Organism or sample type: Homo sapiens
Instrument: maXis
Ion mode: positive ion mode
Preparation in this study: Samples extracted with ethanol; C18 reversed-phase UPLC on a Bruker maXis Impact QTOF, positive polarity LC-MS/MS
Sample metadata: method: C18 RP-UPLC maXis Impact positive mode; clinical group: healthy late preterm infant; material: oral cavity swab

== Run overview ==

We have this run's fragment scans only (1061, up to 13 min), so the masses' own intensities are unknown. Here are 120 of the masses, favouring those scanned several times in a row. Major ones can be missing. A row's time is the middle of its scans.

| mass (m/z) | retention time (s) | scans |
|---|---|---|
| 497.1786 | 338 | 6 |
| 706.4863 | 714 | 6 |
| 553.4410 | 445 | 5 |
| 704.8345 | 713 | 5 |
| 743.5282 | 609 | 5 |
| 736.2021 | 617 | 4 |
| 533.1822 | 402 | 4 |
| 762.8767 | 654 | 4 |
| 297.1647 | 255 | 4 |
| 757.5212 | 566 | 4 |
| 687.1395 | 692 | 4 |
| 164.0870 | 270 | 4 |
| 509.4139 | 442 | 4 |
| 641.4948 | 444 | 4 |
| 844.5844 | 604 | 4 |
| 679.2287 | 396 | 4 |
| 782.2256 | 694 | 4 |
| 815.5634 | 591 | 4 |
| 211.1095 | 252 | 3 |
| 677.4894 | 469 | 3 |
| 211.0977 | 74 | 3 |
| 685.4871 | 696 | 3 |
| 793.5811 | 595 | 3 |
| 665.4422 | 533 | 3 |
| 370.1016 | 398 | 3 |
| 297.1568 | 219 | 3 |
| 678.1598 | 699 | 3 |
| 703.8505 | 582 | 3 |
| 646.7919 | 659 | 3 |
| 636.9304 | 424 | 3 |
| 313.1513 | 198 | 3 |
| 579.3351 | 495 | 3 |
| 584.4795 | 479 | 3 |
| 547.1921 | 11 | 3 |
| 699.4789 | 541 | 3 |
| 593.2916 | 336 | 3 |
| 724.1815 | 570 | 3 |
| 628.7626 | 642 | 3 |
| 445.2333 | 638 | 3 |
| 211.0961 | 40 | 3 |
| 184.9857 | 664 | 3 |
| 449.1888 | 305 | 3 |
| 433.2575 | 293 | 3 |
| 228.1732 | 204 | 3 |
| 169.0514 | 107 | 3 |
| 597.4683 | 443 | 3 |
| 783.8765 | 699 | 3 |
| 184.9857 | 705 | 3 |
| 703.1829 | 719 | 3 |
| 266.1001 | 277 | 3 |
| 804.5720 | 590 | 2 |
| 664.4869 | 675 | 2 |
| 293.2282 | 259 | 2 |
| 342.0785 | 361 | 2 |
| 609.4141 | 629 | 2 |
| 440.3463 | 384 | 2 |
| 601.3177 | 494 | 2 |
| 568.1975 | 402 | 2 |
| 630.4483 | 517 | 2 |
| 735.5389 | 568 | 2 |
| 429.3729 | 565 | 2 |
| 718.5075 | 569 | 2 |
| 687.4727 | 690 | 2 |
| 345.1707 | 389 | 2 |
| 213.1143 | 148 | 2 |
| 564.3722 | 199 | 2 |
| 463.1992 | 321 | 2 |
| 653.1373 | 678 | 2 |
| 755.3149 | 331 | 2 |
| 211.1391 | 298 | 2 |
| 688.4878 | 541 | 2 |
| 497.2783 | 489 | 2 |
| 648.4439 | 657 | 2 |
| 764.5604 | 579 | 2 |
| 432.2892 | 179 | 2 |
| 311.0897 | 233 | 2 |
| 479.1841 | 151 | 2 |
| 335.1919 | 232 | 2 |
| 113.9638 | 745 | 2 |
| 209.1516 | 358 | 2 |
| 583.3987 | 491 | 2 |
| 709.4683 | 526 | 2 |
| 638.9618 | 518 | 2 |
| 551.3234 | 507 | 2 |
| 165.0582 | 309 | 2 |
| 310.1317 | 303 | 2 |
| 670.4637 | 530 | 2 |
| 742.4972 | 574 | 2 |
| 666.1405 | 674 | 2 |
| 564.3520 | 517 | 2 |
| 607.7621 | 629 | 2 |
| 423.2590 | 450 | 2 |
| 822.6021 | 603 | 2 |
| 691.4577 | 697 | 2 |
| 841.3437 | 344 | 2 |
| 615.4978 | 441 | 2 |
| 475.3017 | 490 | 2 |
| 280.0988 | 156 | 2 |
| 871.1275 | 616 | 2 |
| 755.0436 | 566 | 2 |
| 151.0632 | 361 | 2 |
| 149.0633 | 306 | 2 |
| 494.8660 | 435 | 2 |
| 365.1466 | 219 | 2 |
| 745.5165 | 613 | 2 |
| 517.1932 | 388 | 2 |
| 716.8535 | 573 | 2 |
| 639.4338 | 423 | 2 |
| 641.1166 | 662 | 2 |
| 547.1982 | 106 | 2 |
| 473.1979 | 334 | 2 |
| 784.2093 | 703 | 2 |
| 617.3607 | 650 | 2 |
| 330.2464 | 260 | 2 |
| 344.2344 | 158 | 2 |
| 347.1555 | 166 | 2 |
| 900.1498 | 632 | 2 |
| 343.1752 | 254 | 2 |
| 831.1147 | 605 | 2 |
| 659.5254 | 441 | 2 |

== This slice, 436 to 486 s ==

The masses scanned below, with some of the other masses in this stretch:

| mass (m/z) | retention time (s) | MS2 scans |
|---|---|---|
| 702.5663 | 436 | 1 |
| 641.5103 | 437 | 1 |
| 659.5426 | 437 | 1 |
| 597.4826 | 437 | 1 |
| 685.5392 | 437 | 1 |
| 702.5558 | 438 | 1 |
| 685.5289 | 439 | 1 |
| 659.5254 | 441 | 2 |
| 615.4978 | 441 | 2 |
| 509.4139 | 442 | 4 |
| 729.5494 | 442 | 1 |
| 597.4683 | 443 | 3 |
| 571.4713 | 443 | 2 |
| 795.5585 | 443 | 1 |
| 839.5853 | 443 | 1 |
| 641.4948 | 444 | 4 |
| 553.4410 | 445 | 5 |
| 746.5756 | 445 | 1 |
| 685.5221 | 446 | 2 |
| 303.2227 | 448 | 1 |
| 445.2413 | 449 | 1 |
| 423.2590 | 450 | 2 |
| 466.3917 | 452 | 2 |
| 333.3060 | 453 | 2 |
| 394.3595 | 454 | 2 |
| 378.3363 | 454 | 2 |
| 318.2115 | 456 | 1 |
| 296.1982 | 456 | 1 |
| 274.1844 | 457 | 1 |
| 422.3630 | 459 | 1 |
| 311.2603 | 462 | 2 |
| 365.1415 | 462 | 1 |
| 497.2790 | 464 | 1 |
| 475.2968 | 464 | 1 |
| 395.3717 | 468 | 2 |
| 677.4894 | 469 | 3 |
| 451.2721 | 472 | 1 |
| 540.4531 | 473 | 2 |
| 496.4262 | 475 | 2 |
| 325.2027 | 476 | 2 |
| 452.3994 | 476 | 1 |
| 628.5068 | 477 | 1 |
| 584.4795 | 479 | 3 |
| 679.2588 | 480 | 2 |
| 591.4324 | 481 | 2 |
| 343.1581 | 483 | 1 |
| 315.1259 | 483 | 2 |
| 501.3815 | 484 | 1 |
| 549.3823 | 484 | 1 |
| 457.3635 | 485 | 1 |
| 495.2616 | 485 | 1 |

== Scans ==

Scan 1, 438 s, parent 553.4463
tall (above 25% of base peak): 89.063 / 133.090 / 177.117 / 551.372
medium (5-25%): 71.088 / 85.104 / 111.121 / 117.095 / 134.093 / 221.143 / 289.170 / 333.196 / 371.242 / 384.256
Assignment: Ion formula probably C28H61N2O8+. Another ion of the same compound would help confirm this.

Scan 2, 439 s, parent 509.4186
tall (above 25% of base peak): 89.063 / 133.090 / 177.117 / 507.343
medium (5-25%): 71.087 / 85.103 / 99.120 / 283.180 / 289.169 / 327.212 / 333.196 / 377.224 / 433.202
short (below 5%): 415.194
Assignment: Low-mass fragments fit 85.103 C6H13+, 71.087 C5H11+.

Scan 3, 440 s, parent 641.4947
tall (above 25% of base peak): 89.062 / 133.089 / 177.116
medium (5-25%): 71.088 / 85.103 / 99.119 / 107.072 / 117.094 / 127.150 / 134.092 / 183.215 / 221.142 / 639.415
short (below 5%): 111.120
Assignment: Low-mass fragments fit 89.062 C4H9O2+, 85.103 C6H13+. Possible markers: 89.062 (polyethylene glycol unit).

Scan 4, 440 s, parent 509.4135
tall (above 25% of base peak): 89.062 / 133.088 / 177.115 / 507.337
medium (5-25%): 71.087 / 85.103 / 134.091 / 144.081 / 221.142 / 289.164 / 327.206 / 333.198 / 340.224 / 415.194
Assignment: Low-mass fragments fit 89.062 C4H9O2+, 85.103 C6H13+, 71.087 C5H11+. Possible markers: 89.062 (polyethylene glycol unit).

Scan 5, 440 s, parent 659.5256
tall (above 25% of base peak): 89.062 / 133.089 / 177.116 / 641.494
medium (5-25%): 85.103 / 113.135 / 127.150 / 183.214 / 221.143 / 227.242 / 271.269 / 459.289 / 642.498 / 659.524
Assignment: Ion formula probably C39H72NaO6+. This spectrum alone may not be enough to confirm it. Some main peaks are unassigned, so the spectrum may be mixed.

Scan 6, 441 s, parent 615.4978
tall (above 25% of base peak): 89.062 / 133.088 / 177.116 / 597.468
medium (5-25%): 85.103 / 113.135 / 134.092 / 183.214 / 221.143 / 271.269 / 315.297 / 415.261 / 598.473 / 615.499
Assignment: Low-mass fragments fit 89.062 C4H9O2+, 85.103 C6H13+. Possible markers: 89.062 (polyethylene glycol unit).

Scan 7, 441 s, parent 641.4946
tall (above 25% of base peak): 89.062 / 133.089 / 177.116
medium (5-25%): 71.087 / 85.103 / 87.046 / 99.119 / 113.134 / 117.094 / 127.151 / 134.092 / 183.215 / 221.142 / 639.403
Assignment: Low-mass fragments fit 113.134 C8H17+, 89.062 C4H9O2+, 87.046 C4H7O2+, 71.087 C5H11+. Possible markers: 89.062 (polyethylene glycol unit).

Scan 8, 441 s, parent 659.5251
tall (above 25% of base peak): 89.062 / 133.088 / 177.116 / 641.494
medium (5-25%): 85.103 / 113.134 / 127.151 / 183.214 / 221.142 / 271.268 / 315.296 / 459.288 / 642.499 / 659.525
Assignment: Low-mass fragments fit 113.134 C8H17+, 89.062 C4H9O2+. Possible markers: 89.062 (polyethylene glycol unit).

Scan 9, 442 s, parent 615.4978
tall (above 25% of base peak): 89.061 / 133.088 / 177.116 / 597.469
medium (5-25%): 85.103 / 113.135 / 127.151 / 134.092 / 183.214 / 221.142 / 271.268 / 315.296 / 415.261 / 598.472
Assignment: Low-mass fragments fit 89.061 C4H9O2+, 85.103 C6H13+. Possible markers: 89.061 (polyethylene glycol unit).

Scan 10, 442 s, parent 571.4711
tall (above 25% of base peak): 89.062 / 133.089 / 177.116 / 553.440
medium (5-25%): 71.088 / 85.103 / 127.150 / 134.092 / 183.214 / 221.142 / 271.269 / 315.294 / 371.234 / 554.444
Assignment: Low-mass fragments fit 89.062 C4H9O2+, 85.103 C6H13+. Possible markers: 89.062 (polyethylene glycol unit).

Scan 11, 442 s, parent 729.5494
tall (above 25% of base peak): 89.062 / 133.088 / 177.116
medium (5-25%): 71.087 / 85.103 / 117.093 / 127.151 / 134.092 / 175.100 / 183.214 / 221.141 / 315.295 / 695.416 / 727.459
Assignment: Low-mass fragments fit 89.062 C4H9O2+, 85.103 C6H13+, 71.087 C5H11+. Possible markers: 89.062 (polyethylene glycol unit).

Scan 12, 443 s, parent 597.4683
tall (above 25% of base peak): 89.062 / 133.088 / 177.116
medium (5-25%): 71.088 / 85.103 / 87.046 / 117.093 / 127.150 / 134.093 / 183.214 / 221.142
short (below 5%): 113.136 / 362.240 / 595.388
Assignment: Low-mass fragments fit 127.150 C9H19+, 117.093 C6H13O2+, 89.062 C4H9O2+, 87.046 C4H7O2+, 85.103 C6H13+. Possible markers: 89.062 (polyethylene glycol unit).

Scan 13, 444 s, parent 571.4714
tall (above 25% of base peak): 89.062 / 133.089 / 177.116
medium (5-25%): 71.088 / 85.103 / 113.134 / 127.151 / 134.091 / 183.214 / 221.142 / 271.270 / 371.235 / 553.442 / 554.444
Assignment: Low-mass fragments fit 113.134 C8H17+, 89.062 C4H9O2+, 71.088 C5H11+. Possible markers: 89.062 (polyethylene glycol unit).

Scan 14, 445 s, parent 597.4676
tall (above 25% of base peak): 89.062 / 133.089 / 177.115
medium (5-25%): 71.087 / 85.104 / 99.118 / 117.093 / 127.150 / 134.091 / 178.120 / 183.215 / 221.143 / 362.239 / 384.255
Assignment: Low-mass fragments fit 127.150 C9H19+, 117.093 C6H13O2+, 99.118 C7H15+, 89.062 C4H9O2+, 71.087 C5H11+. Possible markers: 89.062 (polyethylene glycol unit).

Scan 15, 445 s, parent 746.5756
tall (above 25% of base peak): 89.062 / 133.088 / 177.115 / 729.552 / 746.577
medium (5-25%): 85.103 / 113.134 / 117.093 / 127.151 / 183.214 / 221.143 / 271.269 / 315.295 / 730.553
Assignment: Precursor loses NH3 to 729.552. Low-mass fragments fit 113.134 C8H17+, 89.062 C4H9O2+, 85.103 C6H13+. Possible markers: 89.062 (polyethylene glycol unit).

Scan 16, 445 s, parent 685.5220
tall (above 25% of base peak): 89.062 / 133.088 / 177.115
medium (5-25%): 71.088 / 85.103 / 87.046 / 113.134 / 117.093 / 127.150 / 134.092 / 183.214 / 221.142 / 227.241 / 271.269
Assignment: Low-mass fragments fit 127.150 C9H19+, 113.134 C8H17+, 89.062 C4H9O2+, 87.046 C4H7O2+, 85.103 C6H13+. Possible markers: 89.062 (polyethylene glycol unit).

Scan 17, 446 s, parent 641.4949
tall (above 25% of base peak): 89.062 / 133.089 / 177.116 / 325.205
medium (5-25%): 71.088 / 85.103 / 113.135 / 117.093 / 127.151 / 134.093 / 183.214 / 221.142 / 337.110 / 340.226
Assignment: Low-mass fragments fit 117.093 C6H13O2+, 71.088 C5H11+.

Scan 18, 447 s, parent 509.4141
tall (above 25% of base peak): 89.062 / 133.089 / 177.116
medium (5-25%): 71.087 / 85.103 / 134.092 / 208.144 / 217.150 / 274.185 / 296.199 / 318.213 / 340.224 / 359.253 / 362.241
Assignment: Low-mass fragments fit 89.062 C4H9O2+, 71.087 C5H11+. Possible markers: 89.062 (polyethylene glycol unit).

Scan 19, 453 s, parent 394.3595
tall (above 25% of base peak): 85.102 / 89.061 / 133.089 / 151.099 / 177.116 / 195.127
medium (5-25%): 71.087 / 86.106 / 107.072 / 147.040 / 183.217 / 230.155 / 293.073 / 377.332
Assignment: Precursor loses NH3 to 377.332. Low-mass fragments fit 89.061 C4H9O2+, 85.102 C6H13+, 71.087 C5H11+. Possible markers: 89.061 (polyethylene glycol unit).

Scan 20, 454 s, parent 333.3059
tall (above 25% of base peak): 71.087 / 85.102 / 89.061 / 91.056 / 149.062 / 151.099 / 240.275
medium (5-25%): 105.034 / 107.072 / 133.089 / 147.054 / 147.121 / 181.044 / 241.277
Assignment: Low-mass fragments fit 89.061 C4H9O2+, 85.102 C6H13+, 71.087 C5H11+. Possible markers: 89.061 (polyethylene glycol unit).

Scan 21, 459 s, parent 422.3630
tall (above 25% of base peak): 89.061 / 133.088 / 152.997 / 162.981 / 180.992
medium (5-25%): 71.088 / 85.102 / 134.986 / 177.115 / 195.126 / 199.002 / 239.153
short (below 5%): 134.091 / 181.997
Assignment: Low-mass fragments fit 89.061 C4H9O2+, 85.102 C6H13+. Possible markers: 89.061 (polyethylene glycol unit).

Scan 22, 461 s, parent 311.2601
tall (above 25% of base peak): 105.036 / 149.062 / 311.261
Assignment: Ion formula probably C19H35O3+. Another ion of the same compound would help confirm this. Some main peaks are unassigned, so the spectrum may be mixed.

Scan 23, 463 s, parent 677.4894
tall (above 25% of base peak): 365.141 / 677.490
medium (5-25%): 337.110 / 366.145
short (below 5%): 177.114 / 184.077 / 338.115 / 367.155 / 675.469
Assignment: Ion formula probably C34H70NaO11+. Another ion of the same compound would help confirm this.

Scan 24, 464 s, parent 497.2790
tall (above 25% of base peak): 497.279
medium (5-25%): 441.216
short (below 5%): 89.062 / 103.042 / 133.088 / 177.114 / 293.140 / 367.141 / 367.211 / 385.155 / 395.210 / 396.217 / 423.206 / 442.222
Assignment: Ion formula probably C24H42NaO9+. A better scan would help confirm this.

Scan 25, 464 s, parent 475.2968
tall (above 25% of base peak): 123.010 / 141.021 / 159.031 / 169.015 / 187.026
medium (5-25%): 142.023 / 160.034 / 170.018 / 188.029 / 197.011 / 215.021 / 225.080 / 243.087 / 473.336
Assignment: Likely formula C24H42O9 ([M+H]+, ion C24H43O9+). A better scan would help confirm this.
Fragment ions: m/z 159.031 C6H7O5+; m/z 169.015 C7H5O5+; m/z 187.026 C7H7O6+; m/z 215.021 C8H7O7+; m/z 243.087 C11H15O6+

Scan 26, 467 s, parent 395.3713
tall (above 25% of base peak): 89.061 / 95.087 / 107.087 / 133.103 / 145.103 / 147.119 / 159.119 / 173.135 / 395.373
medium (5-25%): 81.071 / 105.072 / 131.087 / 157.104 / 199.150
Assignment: Likely formula C29H50O2 ([M+H-2H2O]+, ion C29H47+). Class: Steroids and steroid derivatives.
Fragment ions: m/z 81.071 C6H9+; m/z 95.087 C7H11+; m/z 105.072 C8H9+; m/z 107.087 C8H11+; m/z 131.087 C10H11+; m/z 133.103 C10H13+; m/z 145.103 C11H13+; m/z 159.119 C12H15+; m/z 199.150 C15H19+; m/z 395.373 C29H47+ (precursor)

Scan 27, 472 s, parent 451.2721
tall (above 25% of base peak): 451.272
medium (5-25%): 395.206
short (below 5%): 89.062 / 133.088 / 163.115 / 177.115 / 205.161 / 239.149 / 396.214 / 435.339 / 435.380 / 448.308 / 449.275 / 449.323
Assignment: Ion formula probably C23H40NaO7+. Another ion of the same compound would help confirm this.
Fragment ions: m/z 133.088 C6H13O3+; m/z 177.115 C8H17O4+; m/z 205.161 C14H21O+; m/z 239.149 C10H23O6+; m/z 395.206 C19H32NaO7+; m/z 451.272 C23H40NaO7+ (precursor)

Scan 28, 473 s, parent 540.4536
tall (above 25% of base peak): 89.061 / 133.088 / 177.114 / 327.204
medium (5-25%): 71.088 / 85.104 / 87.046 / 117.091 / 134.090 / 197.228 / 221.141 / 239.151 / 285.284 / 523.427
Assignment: Ion formula probably C28H62NO8+. A better scan would help confirm this.
Fragment ions: m/z 87.046 C4H7O2+; m/z 117.091 C6H13O2+; m/z 197.228 C14H29+; m/z 239.151 C10H23O6+; m/z 327.204 C14H31O8+; m/z 523.427 C28H59O8+

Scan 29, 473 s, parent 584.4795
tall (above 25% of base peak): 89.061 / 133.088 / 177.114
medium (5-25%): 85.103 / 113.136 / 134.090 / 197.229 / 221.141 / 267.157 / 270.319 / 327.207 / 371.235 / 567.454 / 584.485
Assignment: Ion formula probably C30H66NO9+. A better scan would help confirm this.
Fragment ions: m/z 85.103 C6H13+; m/z 89.061 C4H9O2+; m/z 133.088 C6H13O3+; m/z 267.157 C15H23O4+; m/z 270.319 C18H40N+; m/z 567.454 C30H63O9+

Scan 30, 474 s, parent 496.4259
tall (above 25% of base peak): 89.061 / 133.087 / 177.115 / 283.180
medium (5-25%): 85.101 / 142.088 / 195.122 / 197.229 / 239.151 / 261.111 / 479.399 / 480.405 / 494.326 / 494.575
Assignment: Composition C26H58NO7+; not identified further.
Fragment ions: m/z 85.101 C6H13+; m/z 195.122 C8H19O5+; m/z 197.229 C14H29+; m/z 239.151 C10H23O6+; m/z 479.399 C26H55O7+

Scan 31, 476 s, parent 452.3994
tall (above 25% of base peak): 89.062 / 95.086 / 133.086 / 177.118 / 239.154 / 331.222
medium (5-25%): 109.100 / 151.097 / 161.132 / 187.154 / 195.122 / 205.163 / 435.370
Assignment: Likely formula C24H50O6 ([M+NH4]+, ion C24H54NO6+). Class: Organooxygen compounds. A better scan would help confirm this.
Fragment ions: m/z 95.086 C7H11+; m/z 109.100 C8H13+; m/z 151.097 C6H15O4+; m/z 161.132 C12H17+; m/z 195.122 C8H19O5+; m/z 435.370 C24H51O6+
Candidates for C24H50O6 [M+NH4]+, with the chance of each: CCCCCCCCCCCCCCOCCOCCOCCOCCOCCO (0.44); other (0.56)

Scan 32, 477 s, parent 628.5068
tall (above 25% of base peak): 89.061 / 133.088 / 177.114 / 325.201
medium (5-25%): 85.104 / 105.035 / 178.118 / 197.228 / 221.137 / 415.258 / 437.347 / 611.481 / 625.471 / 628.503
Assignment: Ion formula probably C32H70NO10+. A better scan would help confirm this.
Fragment ions: m/z 89.061 C4H9O2+; m/z 105.035 C7H5O+; m/z 133.088 C6H13O3+; m/z 177.114 C8H17O4+; m/z 197.228 C14H29+; m/z 221.137 C10H21O5+; m/z 325.201 C18H29O5+; m/z 415.258 C18H39O10+; m/z 437.347 C23H49O7+; m/z 611.481 C32H67O10+; m/z 628.503 C32H70NO10+ (precursor)
Candidates for C32H66O10 [M+NH4]+, with the chance of each: CCCCCCCCCCCCCCOCCOCCOCCOCCOCCOCCOCCOCCOCCO (0.30); CCCCCCCCOCCOCCOCCOCCOCCOCCOCCOCCOCCOCCCCCC (0.04); CCCCCCCOCCOCCOCCOCCOCCOCCOCCOCCOCCOCCCCCCC (0.03); other (0.63)

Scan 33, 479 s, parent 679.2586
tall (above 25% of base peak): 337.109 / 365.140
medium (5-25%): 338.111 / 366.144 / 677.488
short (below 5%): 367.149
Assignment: Formula candidates: C33H43O15+ 0.42.

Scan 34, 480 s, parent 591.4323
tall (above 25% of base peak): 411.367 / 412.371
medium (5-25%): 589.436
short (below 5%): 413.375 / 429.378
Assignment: Ion formula probably C35H59O7+. A better scan would help confirm this.
Fragment ions: m/z 411.367 C29H47O+; m/z 429.378 C29H49O2+
Candidates for C35H58O7 [M+H]+, with the chance of each: CCC(CCC(C)C1CCC2C3C(=O)C=C4CC(OC5OC(CO)C(O)C(O)C5O)CCC4(C)C3CCC12C)C(C)C (0.34); other (0.66)

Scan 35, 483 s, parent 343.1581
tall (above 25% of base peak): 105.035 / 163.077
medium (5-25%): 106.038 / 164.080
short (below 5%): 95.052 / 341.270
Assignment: Tentatively Di(propylene glycol) dibenzoate, CC(COCC(C)OC(=O)c1ccccc1)OC(=O)c1ccccc1 (C20H22O5, [M+H]+). Class: Benzene and substituted derivatives.
Fragment ions: m/z 105.035 C7H5O+; m/z 163.077 C10H11O2+
Candidates for C20H22O5 [M+H]+, with the chance of each: Di(propylene glycol) dibenzoate, CC(COCC(C)OC(=O)c1ccccc1)OC(=O)c1ccccc1 (0.61); 2-(2-benzoyloxypropoxy)propyl benzoate, CC(COC(=O)c1ccccc1)OCC(C)OC(=O)c1ccccc1 (0.11); 3-(3-benzoyloxypropoxy)propyl benzoate, O=C(OCCCOCCCOC(=O)c1ccccc1)c1ccccc1 (0.10); 2-(1-benzoyloxypropan-2-yloxy)propyl benzoate, CC(COC(=O)c1ccccc1)OC(C)COC(=O)c1ccccc1 (0.09); other (0.09)

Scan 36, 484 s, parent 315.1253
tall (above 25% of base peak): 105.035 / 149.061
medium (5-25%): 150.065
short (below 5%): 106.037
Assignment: Likely Diethylene glycol dibenzoate, O=C(OCCOCCOC(=O)c1ccccc1)c1ccccc1 or a close isomer (C18H18O5, [M+H]+).
Fragment ions: m/z 105.035 C7H5O+; m/z 149.061 C9H9O2+
Candidates for C18H18O5 [M+H]+, with the chance of each: Diethylene glycol dibenzoate, O=C(OCCOCCOC(=O)c1ccccc1)c1ccccc1 (0.45); other (0.55)

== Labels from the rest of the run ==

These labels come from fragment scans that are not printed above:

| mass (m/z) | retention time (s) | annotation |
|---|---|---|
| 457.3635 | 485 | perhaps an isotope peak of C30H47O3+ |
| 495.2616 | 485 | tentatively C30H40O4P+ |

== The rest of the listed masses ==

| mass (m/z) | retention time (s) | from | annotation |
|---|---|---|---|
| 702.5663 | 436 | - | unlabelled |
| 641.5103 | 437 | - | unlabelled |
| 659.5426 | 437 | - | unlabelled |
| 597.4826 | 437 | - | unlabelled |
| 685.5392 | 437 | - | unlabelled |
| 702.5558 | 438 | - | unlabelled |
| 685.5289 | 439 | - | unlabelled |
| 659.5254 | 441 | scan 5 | tentatively C39H72NaO6+ (the spectrum may be mixed) |
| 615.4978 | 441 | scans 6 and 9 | unlabelled |
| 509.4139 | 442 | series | likely an ethoxylated polymer, one of a series with steps of C2H4O |
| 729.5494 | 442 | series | likely an ethoxylated polymer, one of a series with steps of C2H4O |
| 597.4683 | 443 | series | likely an ethoxylated polymer, one of a series with steps of C2H4O |
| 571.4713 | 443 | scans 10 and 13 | unlabelled |
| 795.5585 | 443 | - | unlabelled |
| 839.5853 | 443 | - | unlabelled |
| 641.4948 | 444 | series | likely an ethoxylated polymer, one of a series with steps of C2H4O |
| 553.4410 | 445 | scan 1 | tentatively C28H61N2O8+ |
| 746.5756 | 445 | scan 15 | unlabelled |
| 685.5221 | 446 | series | likely an ethoxylated polymer, one of a series with steps of C2H4O |
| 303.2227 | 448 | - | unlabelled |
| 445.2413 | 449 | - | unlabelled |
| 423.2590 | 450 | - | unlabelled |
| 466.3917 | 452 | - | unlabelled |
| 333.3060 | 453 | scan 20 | unlabelled |
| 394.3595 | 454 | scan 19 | unlabelled |
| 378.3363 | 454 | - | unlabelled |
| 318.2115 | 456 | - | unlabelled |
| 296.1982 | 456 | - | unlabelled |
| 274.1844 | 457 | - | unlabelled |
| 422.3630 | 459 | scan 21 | unlabelled |
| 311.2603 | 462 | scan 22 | tentatively C19H35O3+ (the spectrum may be mixed) |
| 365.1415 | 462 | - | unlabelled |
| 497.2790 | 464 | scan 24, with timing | probably [M+Na]+ of the molecule that gives 475.2968 (C24H42O9) |
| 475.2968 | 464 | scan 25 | probably C24H42O9 [M+H]+ |
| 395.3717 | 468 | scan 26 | probably C29H50O2 [M+H-2H2O]+ |
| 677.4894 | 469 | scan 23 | tentatively C34H70NaO11+ |
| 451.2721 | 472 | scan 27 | tentatively C23H40NaO7+ |
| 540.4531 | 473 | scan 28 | tentatively C28H62NO8+, in a PEG-type series, so probably a contaminant |
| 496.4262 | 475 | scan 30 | C26H58NO7+, in a PEG-type series, so probably a contaminant |
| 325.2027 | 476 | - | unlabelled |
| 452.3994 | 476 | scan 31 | probably C24H50O6 [M+NH4]+, in a PEG-type series, so probably a contaminant |
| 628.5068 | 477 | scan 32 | tentatively C32H70NO10+, in a PEG-type series, so probably a contaminant |
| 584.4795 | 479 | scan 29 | tentatively C30H66NO9+, in a PEG-type series, so probably a contaminant |
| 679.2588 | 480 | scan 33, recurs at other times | unlabelled (perhaps background, or a peak's tail) |
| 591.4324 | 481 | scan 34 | tentatively C35H59O7+ |
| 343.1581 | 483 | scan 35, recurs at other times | tentatively Di(propylene glycol) dibenzoate, C20H22O5 [M+H]+, usually a lab contaminant (perhaps background, or a peak's tail) |
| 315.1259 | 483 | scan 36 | likely Diethylene glycol dibenzoate or an isomer, C18H18O5 [M+H]+, usually a lab contaminant |
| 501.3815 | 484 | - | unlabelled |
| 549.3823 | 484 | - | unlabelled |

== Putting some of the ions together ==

- At 464 s, 2 masses probably come from one molecule, C24H42O9: 475.2968 [M+H]+ and 497.2790 [M+Na]+.